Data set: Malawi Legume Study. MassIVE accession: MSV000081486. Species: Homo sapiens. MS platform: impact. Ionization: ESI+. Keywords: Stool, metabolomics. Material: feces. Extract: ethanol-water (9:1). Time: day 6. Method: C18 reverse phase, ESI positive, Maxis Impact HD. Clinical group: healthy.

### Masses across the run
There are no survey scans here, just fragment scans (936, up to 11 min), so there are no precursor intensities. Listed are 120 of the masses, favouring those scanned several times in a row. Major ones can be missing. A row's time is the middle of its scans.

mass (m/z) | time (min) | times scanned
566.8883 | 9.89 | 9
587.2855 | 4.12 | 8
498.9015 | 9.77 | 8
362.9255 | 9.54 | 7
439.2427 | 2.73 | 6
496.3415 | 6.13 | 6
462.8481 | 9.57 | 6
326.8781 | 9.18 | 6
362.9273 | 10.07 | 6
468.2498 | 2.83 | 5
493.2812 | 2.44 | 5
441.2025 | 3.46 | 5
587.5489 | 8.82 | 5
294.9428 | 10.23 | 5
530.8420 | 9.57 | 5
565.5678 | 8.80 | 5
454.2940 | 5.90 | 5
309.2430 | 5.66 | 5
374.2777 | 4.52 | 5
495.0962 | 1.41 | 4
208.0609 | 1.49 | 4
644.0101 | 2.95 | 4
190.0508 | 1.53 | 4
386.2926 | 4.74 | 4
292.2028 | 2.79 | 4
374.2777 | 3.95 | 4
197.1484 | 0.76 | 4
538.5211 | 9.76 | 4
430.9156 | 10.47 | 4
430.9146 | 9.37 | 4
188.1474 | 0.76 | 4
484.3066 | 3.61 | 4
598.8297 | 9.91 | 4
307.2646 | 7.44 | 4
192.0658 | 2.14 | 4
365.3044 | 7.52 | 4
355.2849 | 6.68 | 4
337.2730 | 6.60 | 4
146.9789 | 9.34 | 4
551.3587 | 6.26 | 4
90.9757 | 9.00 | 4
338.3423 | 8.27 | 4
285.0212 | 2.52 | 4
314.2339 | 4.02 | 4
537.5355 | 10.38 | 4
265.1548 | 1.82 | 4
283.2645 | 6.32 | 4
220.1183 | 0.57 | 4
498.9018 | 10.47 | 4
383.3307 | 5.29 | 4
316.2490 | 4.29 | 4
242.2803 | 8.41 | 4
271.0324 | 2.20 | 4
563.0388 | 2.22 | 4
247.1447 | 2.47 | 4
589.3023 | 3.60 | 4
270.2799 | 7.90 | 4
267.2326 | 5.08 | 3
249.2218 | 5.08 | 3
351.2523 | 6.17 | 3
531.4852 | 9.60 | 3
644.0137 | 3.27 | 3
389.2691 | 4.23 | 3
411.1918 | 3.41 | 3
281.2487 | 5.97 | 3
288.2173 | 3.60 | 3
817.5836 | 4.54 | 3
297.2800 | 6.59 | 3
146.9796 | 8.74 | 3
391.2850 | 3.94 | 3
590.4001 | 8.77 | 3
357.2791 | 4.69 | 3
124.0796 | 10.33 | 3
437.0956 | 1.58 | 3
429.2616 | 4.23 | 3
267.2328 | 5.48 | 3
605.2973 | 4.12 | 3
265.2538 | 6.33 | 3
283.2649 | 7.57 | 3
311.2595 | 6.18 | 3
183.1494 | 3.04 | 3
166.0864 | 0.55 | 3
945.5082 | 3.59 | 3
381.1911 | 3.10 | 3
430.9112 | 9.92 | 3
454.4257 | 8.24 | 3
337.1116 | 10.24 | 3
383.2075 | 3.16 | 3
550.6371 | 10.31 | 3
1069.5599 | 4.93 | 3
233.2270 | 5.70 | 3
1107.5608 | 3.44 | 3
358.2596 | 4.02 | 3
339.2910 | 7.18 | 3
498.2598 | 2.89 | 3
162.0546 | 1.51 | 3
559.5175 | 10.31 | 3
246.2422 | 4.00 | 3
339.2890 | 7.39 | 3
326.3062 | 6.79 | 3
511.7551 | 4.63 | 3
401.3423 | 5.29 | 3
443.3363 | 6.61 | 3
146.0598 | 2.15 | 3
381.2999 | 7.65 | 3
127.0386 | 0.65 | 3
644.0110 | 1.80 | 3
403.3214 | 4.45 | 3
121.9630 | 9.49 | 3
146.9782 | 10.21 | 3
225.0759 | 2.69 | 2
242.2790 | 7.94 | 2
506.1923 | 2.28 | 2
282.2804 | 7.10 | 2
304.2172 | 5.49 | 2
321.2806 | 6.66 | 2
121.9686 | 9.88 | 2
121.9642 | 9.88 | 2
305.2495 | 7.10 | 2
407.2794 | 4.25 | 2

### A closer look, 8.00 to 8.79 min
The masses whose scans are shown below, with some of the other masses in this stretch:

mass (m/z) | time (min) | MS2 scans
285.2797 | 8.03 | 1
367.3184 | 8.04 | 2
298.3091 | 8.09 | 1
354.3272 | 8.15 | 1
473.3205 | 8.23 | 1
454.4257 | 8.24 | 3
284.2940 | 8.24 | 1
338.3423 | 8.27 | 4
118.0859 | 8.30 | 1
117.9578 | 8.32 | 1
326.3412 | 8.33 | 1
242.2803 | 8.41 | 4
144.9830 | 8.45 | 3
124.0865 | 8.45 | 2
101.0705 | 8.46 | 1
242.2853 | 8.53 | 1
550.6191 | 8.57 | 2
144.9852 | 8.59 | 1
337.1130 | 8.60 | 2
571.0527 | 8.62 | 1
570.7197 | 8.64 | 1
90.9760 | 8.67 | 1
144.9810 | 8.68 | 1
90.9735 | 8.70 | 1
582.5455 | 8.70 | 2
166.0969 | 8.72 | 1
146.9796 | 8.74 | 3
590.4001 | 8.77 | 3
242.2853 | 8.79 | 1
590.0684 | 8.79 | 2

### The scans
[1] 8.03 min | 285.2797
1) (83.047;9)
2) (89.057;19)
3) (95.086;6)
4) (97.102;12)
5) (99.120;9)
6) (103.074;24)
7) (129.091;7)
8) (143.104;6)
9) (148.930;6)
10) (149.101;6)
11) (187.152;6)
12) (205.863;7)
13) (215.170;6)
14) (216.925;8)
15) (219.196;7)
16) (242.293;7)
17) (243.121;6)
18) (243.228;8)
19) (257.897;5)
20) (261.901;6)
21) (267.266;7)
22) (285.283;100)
By mass alone: 129.091 C7H13O2+, 97.102 C7H13+. No confident formula. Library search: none.

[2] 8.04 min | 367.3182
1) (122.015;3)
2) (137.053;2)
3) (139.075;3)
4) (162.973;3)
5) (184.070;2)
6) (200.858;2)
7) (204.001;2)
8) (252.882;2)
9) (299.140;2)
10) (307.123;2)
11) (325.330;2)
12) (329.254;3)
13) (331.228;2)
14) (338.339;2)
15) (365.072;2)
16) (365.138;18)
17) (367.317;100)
Ion formula probably C21H44NaO3+. This scan alone may not settle the call.

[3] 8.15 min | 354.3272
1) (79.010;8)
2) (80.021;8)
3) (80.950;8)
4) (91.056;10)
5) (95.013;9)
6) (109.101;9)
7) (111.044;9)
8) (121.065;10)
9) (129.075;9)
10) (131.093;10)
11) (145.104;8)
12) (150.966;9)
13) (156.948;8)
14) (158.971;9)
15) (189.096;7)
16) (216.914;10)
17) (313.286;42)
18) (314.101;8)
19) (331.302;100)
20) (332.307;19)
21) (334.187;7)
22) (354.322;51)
By mass alone: 121.065 C8H9O+, 111.044 C6H7O2+, 109.101 C8H13+, 95.013 C5H3O2+. No confident formula. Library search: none.

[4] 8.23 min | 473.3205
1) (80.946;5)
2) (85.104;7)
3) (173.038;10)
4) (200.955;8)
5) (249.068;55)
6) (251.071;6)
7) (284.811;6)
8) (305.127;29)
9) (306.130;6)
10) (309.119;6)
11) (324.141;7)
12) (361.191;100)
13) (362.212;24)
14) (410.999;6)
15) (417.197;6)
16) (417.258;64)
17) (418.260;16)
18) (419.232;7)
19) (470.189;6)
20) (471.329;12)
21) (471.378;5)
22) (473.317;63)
Ion formula probably C29H46O3P+. This scan alone may not settle the call.

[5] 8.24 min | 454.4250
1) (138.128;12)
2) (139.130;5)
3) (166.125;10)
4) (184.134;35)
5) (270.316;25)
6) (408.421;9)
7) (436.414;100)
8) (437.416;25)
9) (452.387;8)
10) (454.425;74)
Composition C28H56NO3+; not identified further. This scan alone may not settle the call. Confidence 0.92.
Annotated peaks:
  m/z 454.425 C28H56NO3+ (precursor)
  m/z 436.414 C28H54NO2+ (loss of H2O)
  m/z 408.421 C27H54NO+ (loss of CH2O2)
  m/z 270.316 C18H40N+
  m/z 184.134 C10H18NO2+
  m/z 138.128 C9H16N+

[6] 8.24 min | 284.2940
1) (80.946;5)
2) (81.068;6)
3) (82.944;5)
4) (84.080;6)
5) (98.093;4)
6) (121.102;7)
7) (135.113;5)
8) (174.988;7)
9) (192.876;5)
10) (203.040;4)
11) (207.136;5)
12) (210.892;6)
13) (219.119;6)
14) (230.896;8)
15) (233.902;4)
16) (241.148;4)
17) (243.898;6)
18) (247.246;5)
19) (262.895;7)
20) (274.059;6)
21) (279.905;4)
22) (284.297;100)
Composition C18H38NO+; not identified further. This scan alone may not settle the call.

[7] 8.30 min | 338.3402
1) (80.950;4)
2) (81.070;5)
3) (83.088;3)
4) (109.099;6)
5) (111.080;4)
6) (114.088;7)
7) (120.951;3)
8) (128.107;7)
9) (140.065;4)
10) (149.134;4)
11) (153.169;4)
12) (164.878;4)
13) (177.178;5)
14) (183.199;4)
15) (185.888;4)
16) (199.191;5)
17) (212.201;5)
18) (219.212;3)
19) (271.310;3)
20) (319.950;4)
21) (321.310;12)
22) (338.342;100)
Composition C22H44NO+; not identified further. This scan alone may not settle the call.

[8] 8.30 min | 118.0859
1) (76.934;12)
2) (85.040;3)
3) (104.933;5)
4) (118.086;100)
Ion formula probably C5H12NO2+. This scan alone may not settle the call.

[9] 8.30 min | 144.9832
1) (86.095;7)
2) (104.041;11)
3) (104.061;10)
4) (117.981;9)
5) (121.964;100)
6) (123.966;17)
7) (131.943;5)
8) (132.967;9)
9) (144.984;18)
Ion formula probably C5H2N2NaS+. This scan alone may not settle the call. Some main peaks are unassigned, so the spectrum may be mixed.

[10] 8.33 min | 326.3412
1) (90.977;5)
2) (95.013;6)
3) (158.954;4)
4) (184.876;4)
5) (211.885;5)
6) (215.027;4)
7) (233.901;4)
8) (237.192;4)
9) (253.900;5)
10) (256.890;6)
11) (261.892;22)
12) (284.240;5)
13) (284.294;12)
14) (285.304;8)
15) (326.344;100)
Ion formula probably C21H44NO+. This scan alone may not settle the call.

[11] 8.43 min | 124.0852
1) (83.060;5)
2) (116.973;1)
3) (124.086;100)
C4H11N3Na+; most likely C4H11N3 as [M+Na]+. No structure assigned. This scan alone may not settle the call. Confidence 0.79.
Annotated peaks:
  m/z 124.086 C4H11N3Na+ (precursor)
  m/z 83.060 C4H7N2+

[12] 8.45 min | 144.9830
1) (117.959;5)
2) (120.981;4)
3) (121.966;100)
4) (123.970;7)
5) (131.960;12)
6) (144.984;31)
Likely inorganic or metal-containing ion. Confidence 0.80.

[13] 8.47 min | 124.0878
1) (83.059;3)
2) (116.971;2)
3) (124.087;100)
Ion formula probably C6H10N3+. This scan alone may not settle the call.

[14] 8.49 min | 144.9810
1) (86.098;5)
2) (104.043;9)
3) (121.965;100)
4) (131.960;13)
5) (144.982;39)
Ion formula probably C2H7ClO3P+. This scan alone may not settle the call. Some main peaks are unassigned, so the spectrum may be mixed.

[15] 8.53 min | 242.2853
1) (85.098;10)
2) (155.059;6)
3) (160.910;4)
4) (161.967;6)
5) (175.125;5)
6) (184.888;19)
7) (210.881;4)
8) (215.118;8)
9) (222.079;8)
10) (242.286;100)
Composition C16H36N+; not identified further. This scan alone may not settle the call.

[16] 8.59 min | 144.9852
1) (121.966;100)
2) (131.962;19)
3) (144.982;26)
Likely inorganic or metal-containing ion. This scan alone may not settle the call. Confidence 0.57.

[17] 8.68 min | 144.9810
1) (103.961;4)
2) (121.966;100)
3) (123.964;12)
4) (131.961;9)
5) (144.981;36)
Likely inorganic or metal-containing ion. Confidence 0.80.

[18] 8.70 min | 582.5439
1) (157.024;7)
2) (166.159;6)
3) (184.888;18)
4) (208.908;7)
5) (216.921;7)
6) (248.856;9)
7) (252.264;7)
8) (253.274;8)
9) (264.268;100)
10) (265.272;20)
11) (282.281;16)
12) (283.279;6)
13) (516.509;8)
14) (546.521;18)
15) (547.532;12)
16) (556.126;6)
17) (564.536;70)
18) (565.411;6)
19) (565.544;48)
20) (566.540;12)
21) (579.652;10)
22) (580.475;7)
Composition C36H72NO4+; not identified further. This scan alone may not settle the call.

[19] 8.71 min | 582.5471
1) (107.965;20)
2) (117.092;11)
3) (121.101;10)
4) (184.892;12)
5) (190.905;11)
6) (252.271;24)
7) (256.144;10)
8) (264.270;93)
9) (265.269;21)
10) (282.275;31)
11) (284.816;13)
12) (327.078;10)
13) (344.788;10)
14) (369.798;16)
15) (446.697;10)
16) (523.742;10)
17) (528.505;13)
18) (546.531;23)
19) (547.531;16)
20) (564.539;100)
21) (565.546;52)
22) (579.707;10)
Composition C36H72NO4+; not identified further.

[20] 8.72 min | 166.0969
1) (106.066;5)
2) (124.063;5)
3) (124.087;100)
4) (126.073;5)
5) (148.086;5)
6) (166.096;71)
Mass differences fit C2H2O to 124.087. By mass alone: 124.087 C6H10N3+. Tentative formulas, best first: C8H12N3O+ 0.56. Top candidate: [M+H]+ of C8H11N3O. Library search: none.

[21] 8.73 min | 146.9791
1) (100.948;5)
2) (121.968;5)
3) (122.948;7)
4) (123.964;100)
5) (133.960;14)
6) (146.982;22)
Likely inorganic or metal-containing ion. Confidence 0.80.

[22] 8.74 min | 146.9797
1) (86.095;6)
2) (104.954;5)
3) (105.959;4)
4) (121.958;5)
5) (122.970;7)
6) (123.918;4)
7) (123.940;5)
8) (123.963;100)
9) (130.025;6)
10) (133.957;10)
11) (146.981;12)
Likely inorganic or metal-containing ion. Confidence 0.80.

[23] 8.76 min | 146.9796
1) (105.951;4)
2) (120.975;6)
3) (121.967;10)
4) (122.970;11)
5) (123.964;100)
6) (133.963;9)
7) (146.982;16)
Likely inorganic or metal-containing ion. Confidence 0.80.

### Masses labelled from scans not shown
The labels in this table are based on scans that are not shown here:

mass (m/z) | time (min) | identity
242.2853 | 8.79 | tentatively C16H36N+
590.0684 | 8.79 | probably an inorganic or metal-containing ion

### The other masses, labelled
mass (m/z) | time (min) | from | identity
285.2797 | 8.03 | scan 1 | no label
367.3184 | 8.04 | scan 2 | tentatively C21H44NaO3+
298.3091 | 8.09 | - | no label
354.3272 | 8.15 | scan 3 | no label
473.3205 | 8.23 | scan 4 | tentatively C29H46O3P+
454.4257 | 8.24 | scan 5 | probably C28H56NO3+
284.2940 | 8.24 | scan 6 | probably C18H38NO+
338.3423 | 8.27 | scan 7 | probably C22H44NO+
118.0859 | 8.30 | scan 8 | tentatively C5H12NO2+
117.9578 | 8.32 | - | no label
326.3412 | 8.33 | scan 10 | tentatively C21H44NO+
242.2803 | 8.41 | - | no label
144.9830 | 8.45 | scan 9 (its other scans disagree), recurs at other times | tentatively C5H2N2NaS+ (the spectrum may be mixed) (perhaps background, or a peak's tail)
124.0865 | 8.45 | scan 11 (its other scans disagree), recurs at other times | probably C4H11N3 [M+Na]+ (perhaps background, or a peak's tail)
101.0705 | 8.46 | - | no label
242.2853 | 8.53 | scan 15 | probably C16H36N+
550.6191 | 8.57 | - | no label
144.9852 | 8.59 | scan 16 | probably an inorganic or metal-containing ion
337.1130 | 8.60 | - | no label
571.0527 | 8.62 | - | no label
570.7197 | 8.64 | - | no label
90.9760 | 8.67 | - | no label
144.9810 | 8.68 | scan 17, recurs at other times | probably an inorganic or metal-containing ion (perhaps background, or a peak's tail)
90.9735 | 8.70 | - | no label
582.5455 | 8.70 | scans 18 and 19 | probably C36H72NO4+
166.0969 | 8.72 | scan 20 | no label
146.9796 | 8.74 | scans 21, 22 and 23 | probably an inorganic or metal-containing ion
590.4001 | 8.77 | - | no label